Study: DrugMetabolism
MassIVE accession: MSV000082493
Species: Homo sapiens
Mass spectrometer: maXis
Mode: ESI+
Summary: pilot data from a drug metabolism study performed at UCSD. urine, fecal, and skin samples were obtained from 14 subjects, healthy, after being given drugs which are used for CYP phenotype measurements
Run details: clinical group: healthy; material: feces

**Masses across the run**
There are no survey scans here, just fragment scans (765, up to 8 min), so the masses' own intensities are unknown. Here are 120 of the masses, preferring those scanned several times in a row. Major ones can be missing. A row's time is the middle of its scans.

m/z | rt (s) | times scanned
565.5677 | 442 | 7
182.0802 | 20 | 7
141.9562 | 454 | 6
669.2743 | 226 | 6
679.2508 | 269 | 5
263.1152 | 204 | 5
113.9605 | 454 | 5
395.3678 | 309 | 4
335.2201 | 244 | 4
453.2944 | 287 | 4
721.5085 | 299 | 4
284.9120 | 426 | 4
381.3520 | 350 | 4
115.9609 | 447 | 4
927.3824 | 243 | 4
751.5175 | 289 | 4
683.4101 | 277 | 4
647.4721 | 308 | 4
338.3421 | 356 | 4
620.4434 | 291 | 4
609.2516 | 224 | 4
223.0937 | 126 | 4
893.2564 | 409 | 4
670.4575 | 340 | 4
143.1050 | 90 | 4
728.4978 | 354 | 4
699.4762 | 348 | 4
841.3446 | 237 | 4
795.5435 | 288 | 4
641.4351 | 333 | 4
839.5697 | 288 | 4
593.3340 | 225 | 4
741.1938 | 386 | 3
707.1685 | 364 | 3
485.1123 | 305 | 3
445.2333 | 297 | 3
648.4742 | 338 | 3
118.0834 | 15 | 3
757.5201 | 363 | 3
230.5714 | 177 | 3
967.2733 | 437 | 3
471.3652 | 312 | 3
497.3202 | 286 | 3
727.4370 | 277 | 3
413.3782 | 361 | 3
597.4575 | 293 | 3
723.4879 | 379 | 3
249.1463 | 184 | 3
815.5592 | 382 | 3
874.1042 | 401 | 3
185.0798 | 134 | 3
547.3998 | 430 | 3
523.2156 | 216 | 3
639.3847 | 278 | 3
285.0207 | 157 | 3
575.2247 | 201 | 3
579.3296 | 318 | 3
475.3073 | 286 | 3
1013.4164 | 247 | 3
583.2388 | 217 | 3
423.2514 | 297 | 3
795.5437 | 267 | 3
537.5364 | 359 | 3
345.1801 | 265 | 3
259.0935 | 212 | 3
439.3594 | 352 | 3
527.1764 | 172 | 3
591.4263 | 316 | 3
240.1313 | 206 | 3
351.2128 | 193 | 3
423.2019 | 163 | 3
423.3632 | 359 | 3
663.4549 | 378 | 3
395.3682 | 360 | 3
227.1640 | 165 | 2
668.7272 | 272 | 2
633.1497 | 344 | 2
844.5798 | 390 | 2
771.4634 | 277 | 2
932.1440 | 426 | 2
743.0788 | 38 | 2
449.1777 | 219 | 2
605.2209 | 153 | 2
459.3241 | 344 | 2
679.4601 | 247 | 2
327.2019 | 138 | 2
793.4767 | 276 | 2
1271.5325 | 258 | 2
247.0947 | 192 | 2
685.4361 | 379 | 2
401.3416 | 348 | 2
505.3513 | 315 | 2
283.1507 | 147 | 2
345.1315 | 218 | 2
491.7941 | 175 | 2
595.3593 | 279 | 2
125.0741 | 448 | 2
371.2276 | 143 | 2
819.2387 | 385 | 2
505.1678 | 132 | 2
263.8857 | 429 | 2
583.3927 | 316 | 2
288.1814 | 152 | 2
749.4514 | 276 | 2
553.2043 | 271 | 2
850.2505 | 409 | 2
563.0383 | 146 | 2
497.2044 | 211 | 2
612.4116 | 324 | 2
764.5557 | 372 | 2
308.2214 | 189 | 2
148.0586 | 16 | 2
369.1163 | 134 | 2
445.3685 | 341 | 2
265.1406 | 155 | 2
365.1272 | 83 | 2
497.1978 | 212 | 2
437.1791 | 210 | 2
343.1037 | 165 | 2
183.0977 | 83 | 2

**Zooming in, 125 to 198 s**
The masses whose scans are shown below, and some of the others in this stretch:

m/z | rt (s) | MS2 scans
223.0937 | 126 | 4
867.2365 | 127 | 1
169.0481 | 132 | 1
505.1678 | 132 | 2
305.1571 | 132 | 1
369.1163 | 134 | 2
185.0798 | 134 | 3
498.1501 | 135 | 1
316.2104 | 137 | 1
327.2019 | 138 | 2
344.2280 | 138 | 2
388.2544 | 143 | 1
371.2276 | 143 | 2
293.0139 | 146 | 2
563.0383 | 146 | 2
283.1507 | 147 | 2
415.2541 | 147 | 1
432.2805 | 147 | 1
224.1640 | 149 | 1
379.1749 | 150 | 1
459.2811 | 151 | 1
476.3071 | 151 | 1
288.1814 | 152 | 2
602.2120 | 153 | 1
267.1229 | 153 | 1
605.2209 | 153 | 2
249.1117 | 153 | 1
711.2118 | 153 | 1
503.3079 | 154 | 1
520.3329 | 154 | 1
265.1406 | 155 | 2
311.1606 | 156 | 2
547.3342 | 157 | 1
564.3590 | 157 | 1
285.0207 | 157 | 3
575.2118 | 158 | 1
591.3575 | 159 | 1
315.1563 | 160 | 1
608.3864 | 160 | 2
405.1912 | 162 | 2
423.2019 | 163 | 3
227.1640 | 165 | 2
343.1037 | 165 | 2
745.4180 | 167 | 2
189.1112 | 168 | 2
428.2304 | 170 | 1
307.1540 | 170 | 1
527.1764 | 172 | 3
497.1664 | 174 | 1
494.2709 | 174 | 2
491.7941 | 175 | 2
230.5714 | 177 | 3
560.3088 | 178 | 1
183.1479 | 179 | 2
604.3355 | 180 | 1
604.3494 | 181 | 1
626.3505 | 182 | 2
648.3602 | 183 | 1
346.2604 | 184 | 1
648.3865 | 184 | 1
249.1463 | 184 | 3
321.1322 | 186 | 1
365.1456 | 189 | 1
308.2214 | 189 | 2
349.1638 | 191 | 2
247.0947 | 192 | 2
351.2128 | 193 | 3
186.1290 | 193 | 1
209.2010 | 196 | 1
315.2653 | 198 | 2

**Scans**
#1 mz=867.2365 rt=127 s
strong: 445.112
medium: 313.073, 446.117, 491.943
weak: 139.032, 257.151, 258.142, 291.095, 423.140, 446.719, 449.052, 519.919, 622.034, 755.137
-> Tentative composition C40H44NaO20+. A better scan would help confirm this. Confidence 0.88.
Peak formulas, by exact mass:
- 291.095 = C17H16NaO3+

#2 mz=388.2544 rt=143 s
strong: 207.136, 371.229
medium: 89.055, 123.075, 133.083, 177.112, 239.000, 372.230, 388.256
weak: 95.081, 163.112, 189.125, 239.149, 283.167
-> Tentative composition C16H38NO9+. Another ion of the same compound would help confirm this. Confidence 0.89.
Peak formulas, by exact mass:
- 388.256 = C16H38NO9+ precursor
- 371.229 = C16H35O9+ (NH3 lost)
- 239.149 = C10H23O6+
- 207.136 = C13H19O2+
- 189.125 = C13H17O+
- 177.112 = C8H17O4+
- 163.112 = C11H15O+

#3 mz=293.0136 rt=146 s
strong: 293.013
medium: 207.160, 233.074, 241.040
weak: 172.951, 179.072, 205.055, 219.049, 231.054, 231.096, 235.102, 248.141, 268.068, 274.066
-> Composition C9H10N4NaO2S2+; not identified further. Another ion of the same compound would help confirm this.

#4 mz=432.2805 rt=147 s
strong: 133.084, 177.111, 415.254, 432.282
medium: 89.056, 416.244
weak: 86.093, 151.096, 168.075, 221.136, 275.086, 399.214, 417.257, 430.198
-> Tentatively Nonaethylene glycol, OCCOCCOCCOCCOCCOCCOCCOCCOCCO (C18H38O10, [M+NH4]+). Another ion of the same compound would help confirm this. Confidence 0.57.
Peak formulas, by exact mass:
- 432.282 = C18H42NO10+ precursor
- 416.244 = C17H38NO10+ (CH4 lost)
- 415.254 = C18H39O10+ (NH3 lost)
- 221.136 = C10H21O5+
- 177.111 = C8H17O4+
- 151.096 = C6H15O4+
- 133.084 = C6H13O3+

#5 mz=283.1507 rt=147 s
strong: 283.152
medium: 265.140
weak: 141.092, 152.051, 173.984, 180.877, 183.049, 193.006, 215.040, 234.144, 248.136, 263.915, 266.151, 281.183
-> Tentative composition C15H23O5+. A better scan would help confirm this.

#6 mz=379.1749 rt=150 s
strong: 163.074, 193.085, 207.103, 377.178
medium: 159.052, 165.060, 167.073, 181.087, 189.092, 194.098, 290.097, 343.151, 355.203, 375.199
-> Tentative composition C20H27O7+.

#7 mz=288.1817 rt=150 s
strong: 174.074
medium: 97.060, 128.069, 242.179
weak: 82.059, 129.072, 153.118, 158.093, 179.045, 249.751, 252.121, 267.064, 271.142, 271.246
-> Ion C14H26NO5+, likely [M+H]+ of C14H25NO5; structure open. Confidence 0.80. Likely class: Carboxylic acids and derivatives. A better scan would help confirm this.
Peak formulas, by exact mass:
- 174.074 = C7H12NO4+
- 128.069 = C6H10NO2+

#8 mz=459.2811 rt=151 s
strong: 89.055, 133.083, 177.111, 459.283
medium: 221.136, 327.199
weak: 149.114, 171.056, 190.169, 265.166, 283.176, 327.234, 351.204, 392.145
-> Composition C20H43O11+; not identified further.

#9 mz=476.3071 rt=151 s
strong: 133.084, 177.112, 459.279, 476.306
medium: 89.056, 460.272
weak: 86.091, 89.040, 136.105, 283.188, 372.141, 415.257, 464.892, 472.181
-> Likely decaethylene glycol, OCCOCCOCCOCCOCCOCCOCCOCCOCCOCCO (C20H42O11, [M+NH4]+). Confidence 0.83.
Peak formulas, by exact mass:
- 476.306 = C20H46NO11+ precursor
- 460.272 = C19H42NO11+ (CH4 lost)
- 459.279 = C20H43O11+ (NH3 lost)
- 177.112 = C8H17O4+ (*CCOCCOCCOCCO)
- 133.084 = C6H13O3+ (*CCOCCOCCO)
Candidates for C20H42O11 [M+NH4]+, with the chance of each:
- 0.83 decaethylene glycol, OCCOCCOCCOCCOCCOCCOCCOCCOCCOCCO
- 0.17 none of these

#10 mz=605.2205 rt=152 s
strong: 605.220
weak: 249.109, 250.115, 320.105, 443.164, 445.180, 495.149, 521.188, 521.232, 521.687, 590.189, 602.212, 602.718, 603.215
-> Composition C28H38NaO13+; not identified further.

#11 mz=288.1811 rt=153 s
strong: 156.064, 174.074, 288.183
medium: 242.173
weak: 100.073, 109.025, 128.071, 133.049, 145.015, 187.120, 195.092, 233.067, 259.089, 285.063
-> Ion C14H26NO5+, likely [M+H]+ of C14H25NO5; structure open. Confidence 0.82. Likely class: Carboxylic acids and derivatives. A better scan would help confirm this.
Peak formulas, by exact mass:
- 242.173 = C13H24NO3+ (CH2O2 lost)
- 174.074 = C7H12NO4+
- 156.064 = C7H10NO3+
- 133.049 = C5H9O4+
- 128.071 = C6H10NO2+

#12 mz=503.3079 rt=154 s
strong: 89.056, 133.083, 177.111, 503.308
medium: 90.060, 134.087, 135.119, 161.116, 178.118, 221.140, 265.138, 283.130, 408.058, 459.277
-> Composition C22H47O12+; not identified further. Much of the strong signal is not assigned to this ion.

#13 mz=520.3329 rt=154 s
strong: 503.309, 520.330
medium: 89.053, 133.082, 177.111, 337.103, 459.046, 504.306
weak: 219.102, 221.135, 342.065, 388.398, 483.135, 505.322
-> Likely undecaethylene glycol, OCCOCCOCCOCCOCCOCCOCCOCCOCCOCCOCCO (C22H46O12, [M+NH4]+). A better scan would help confirm this. Confidence 0.79.
Peak formulas, by exact mass:
- 520.330 = C22H50NO12+ precursor
- 503.309 = C22H47O12+ (NH3 lost)
- 219.102 = C13H15O3+
- 177.111 = C8H17O4+ (*CCOCCOCCOCCO)
Candidates for C22H46O12 [M+NH4]+, with the chance of each:
- 0.79 undecaethylene glycol, OCCOCCOCCOCCOCCOCCOCCOCCOCCOCCOCCO
- 0.04 CCOC(O)COCCOCCOCCOCCOCCOCCOCCOCCOCCO
- 0.17 none of these

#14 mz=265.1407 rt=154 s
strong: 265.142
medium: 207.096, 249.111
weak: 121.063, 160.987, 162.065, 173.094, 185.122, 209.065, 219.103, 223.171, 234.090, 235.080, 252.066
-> Tentative composition C15H21O4+. A better scan would help confirm this.

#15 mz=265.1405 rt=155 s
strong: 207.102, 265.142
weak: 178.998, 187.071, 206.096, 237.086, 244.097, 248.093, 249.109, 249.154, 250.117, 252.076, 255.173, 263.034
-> Tentative composition C15H21O4+. A better scan would help confirm this.

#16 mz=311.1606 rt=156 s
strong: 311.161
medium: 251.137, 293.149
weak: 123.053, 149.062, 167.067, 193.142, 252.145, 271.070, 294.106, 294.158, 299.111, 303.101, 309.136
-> Tentative composition C15H23N2O5+. Another ion of the same compound would help confirm this. Confidence 0.50.
Peak formulas, by exact mass:
- 311.161 = C15H23N2O5+ precursor
- 293.149 = C15H21N2O4+ (H2O lost)
- 251.137 = C13H19N2O3+ (C2H4O2 lost)
- 167.067 = C4H11N2O5+
- 123.053 = C6H7N2O+

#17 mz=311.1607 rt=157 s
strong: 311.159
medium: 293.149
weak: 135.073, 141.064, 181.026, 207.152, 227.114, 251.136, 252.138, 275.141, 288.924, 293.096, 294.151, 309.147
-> Tentative composition C15H23N2O5+. Another ion of the same compound would help confirm this. Confidence 0.55.
Peak formulas, by exact mass:
- 311.159 = C15H23N2O5+ precursor
- 293.149 = C15H21N2O4+ (H2O lost)
- 251.136 = C13H19N2O3+ (C2H4O2 lost)
- 181.026 = C7H5N2O4+
- 141.064 = C6H9N2O2+

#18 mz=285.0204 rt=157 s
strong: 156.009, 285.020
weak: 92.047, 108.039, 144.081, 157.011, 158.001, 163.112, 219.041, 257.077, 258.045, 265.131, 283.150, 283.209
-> Likely Sulfachloropyridazine, Nc1ccc(S(=O)(=O)Nc2ccc(Cl)nn2)cc1 (C10H9ClN4O2S, [M+H]+). Confidence 0.75.
Candidates for C10H9ClN4O2S [M+H]+, with the chance of each:
- 0.75 Sulfachloropyridazine, Nc1ccc(S(=O)(=O)Nc2ccc(Cl)nn2)cc1
- 0.15 Sulfaclozine, Nc1ccc(S(=O)(=O)Nc2cncc(Cl)n2)cc1
- 0.10 none of these

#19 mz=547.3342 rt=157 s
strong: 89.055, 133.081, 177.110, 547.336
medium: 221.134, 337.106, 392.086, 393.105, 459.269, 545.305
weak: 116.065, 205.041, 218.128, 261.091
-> Tentative composition C24H51O13+. Much of the strong signal is not assigned to this ion.

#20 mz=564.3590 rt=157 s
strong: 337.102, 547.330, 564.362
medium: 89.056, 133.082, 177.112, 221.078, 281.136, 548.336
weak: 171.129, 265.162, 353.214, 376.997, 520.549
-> Likely dodecaethylene glycol, OCCOCCOCCOCCOCCOCCOCCOCCOCCOCCOCCOCCO (C24H50O13, [M+NH4]+). Confidence 0.72. Likely class: Organooxygen compounds. A better scan would help confirm this.
Peak formulas, by exact mass:
- 564.362 = C24H54NO13+ precursor
- 547.330 = C24H51O13+ (NH3 lost)
- 281.136 = C15H21O5+
- 265.162 = C12H25O6+ (*CCOCCOCCOCCOCCOCCO)
- 221.078 = C12H13O4+
- 177.112 = C8H17O4+ (*CCOCCOCCOCCO)
Candidates for C24H50O13 [M+NH4]+, with the chance of each:
- 0.72 dodecaethylene glycol, OCCOCCOCCOCCOCCOCCOCCOCCOCCOCCOCCOCCO
- 0.28 none of these

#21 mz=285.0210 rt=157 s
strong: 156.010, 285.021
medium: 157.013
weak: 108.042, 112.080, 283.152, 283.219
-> Tentatively Sulfaclozine, Nc1ccc(S(=O)(=O)Nc2cncc(Cl)n2)cc1 (C10H9ClN4O2S, [M+H]+). A better scan would help confirm this. Confidence 0.52.
Candidates for C10H9ClN4O2S [M+H]+, with the chance of each:
- 0.52 Sulfaclozine, Nc1ccc(S(=O)(=O)Nc2cncc(Cl)n2)cc1
- 0.32 Sulfachloropyridazine, Nc1ccc(S(=O)(=O)Nc2ccc(Cl)nn2)cc1
- 0.04 sulfachlorpyrazine, Nc1ccc(S(=O)(=O)Nc2cnc(Cl)cn2)cc1
- 0.12 none of these

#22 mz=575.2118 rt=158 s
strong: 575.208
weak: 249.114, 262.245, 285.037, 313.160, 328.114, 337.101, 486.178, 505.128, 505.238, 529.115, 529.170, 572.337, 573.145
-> Tentative composition C27H36NaO12+. A better scan would help confirm this.

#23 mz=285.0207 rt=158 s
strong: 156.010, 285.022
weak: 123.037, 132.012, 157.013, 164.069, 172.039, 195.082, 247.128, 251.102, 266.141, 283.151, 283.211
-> Tentatively Sulfaclozine, Nc1ccc(S(=O)(=O)Nc2cncc(Cl)n2)cc1 (C10H9ClN4O2S, [M+H]+). Confidence 0.58.
Candidates for C10H9ClN4O2S [M+H]+, with the chance of each:
- 0.58 Sulfaclozine, Nc1ccc(S(=O)(=O)Nc2cncc(Cl)n2)cc1
- 0.33 Sulfachloropyridazine, Nc1ccc(S(=O)(=O)Nc2ccc(Cl)nn2)cc1
- 0.03 sulfachlorpyrazine, Nc1ccc(S(=O)(=O)Nc2cnc(Cl)cn2)cc1
- 0.06 none of these

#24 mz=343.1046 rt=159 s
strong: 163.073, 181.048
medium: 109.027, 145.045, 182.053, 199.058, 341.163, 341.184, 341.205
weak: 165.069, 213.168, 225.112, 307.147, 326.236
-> Composition C15H19O9+; not identified further. A better scan would help confirm this.

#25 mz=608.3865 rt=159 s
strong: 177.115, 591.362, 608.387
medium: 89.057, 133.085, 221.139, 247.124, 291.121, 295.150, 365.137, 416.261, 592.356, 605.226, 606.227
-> Tentative composition C26H58NO14+.

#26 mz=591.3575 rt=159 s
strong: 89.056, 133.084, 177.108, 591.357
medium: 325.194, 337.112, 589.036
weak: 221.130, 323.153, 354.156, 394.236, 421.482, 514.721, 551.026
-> Tentative composition C26H55O14+. Much of the strong signal is not assigned to this ion.

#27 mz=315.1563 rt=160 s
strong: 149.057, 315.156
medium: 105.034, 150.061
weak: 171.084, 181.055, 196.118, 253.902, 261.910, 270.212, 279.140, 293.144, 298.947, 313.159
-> Composition C19H23O4+; not identified further. A better scan would help confirm this. Much of the strong signal is not assigned to this ion.

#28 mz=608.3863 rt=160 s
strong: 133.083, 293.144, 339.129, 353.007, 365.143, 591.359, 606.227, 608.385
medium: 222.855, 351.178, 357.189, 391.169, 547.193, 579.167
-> Composition C26H58NO14+; not identified further. A better scan would help confirm this. Much of the strong signal is not assigned to this ion.

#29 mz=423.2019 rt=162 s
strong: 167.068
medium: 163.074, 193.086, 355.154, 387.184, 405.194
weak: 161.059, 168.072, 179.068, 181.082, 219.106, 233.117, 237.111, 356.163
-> Tentatively 5,5'-Dimethoxysecoisolariciresinol, COc1cc(CC(CO)C(CO)Cc2cc(OC)c(O)c(OC)c2)cc(OC)c1O (C22H30O8, [M+H]+). Confidence 0.58.
Peak formulas, by exact mass:
- 355.154 = C21H23O5+
- 237.111 = C13H17O4+
- 233.117 = C14H17O3+
- 193.086 = C11H13O3+
- 179.068 = C10H11O3+
- 167.068 = C9H11O3+
- 163.074 = C10H11O2+
- 161.059 = C10H9O2+
Candidates for C22H30O8 [M+H]+, with the chance of each:
- 0.58 5,5'-Dimethoxysecoisolariciresinol, COc1cc(CC(CO)C(CO)Cc2cc(OC)c(O)c(OC)c2)cc(OC)c1O
- 0.42 none of these

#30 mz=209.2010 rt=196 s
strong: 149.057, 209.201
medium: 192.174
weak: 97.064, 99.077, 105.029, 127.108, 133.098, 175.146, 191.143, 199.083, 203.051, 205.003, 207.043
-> Tentative composition C13H25N2+. The call may need more than this one scan.

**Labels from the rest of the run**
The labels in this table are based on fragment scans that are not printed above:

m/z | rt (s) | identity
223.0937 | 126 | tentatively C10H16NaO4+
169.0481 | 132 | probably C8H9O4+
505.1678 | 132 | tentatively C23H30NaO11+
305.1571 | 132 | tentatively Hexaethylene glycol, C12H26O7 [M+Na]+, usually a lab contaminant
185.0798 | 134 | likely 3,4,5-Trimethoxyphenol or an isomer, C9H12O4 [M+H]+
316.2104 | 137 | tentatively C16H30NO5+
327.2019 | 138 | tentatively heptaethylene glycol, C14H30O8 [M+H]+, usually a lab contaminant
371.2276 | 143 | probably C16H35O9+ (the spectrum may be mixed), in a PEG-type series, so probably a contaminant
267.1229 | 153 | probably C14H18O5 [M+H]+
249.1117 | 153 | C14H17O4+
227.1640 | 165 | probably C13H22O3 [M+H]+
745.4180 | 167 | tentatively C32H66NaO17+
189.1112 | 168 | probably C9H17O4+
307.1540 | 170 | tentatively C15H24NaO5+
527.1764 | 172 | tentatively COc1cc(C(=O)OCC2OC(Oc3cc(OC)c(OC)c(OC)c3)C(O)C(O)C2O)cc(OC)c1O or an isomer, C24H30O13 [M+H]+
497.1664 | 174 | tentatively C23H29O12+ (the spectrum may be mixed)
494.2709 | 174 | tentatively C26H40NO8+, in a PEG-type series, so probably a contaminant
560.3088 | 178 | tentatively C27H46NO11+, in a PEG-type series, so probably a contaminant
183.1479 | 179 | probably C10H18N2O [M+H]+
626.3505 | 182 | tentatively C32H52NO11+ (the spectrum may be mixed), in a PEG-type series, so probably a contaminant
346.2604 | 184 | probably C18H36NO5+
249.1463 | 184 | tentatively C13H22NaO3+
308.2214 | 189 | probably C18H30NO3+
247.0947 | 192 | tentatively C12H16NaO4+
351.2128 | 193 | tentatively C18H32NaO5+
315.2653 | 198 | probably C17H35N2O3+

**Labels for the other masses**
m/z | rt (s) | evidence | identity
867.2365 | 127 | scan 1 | tentatively C40H44NaO20+
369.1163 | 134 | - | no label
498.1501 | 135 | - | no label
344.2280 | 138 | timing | probably [M+NH4]+ of the molecule that gives 327.2019 (tentatively heptaethylene glycol), usually a lab contaminant
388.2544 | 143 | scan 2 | tentatively C16H38NO9+, in a PEG-type series, so probably a contaminant
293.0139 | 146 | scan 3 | probably C9H10N4NaO2S2+
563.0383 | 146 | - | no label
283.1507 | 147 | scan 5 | tentatively C15H23O5+
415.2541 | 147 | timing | probably [M+H]+ of the molecule that gives 432.2805 (tentatively Nonaethylene glycol), usually a lab contaminant
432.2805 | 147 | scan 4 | tentatively Nonaethylene glycol, C18H38O10 [M+NH4]+, usually a lab contaminant
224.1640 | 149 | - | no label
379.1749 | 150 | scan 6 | tentatively C20H27O7+
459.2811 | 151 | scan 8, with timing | probably [M+H]+ of the molecule that gives 476.3071 (likely decaethylene glycol), usually a lab contaminant
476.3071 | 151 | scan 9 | likely decaethylene glycol, C20H42O11 [M+NH4]+, usually a lab contaminant
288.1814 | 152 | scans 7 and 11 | probably C14H25NO5 [M+H]+
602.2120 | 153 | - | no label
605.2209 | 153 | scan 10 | probably C28H38NaO13+
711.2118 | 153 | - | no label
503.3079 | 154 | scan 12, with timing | probably [M+H]+ of the molecule that gives 520.3329 (likely undecaethylene glycol), usually a lab contaminant
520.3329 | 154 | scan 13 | likely undecaethylene glycol, C22H46O12 [M+NH4]+, usually a lab contaminant
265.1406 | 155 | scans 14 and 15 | tentatively C15H21O4+
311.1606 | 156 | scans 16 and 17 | tentatively C15H23N2O5+
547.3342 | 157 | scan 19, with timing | probably [M+H]+ of the molecule that gives 564.3590 (likely dodecaethylene glycol), usually a lab contaminant
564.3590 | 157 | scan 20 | likely dodecaethylene glycol, C24H50O13 [M+NH4]+, usually a lab contaminant
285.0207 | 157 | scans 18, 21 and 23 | likely Sulfachloropyridazine, C10H9ClN4O2S [M+H]+, often an added standard
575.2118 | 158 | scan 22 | tentatively C27H36NaO12+
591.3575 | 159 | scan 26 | tentatively C26H55O14+ (the spectrum may be mixed), in a PEG-type series, so probably a contaminant
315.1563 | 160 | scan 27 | probably C19H23O4+ (the spectrum may be mixed)
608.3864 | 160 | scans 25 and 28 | tentatively C26H58NO14+, in a PEG-type series, so probably a contaminant
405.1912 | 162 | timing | probably [M+H-H2O]+ of the molecule that gives 423.2019 (tentatively 5,5'-Dimethoxysecoisolariciresinol)
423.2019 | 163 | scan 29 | tentatively 5,5'-Dimethoxysecoisolariciresinol, C22H30O8 [M+H]+
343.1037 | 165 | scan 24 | probably C15H19O9+
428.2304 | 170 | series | likely a PEG-type polymer or detergent, in a series 44.026 Da apart in neutral mass
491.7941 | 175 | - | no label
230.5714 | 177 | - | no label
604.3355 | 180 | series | likely a PEG-type polymer or detergent, in a series 44.026 Da apart in neutral mass
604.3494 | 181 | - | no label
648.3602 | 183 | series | likely a PEG-type polymer or detergent, in a series 44.026 Da apart in neutral mass
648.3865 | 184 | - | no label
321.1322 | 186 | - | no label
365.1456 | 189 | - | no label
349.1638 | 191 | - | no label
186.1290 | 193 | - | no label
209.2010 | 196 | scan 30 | tentatively C13H25N2+

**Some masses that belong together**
- At 138 s, 2 masses probably come from one molecule, tentatively heptaethylene glycol (C14H30O8), usually a lab contaminant: 327.2019 [M+H]+ and 344.2280 [M+NH4]+.
- At 147 s, 2 masses probably come from one molecule, tentatively Nonaethylene glycol (C18H38O10), usually a lab contaminant: 432.2805 [M+NH4]+ and 415.2541 [M+H]+.
- At 151 s, 2 masses probably come from one molecule, likely decaethylene glycol (C20H42O11), usually a lab contaminant: 476.3071 [M+NH4]+ and 459.2811 [M+H]+.
- At 154 s, 2 masses probably come from one molecule, likely undecaethylene glycol (C22H46O12), usually a lab contaminant: 520.3329 [M+NH4]+ and 503.3079 [M+H]+.
- At 157 s, 2 masses probably come from one molecule, likely dodecaethylene glycol (C24H50O13), usually a lab contaminant: 564.3590 [M+NH4]+ and 547.3342 [M+H]+.
- At 163 s, 2 masses probably come from one molecule, tentatively 5,5'-Dimethoxysecoisolariciresinol (C22H30O8): 423.2019 [M+H]+ and 405.1912 [M+H-H2O]+.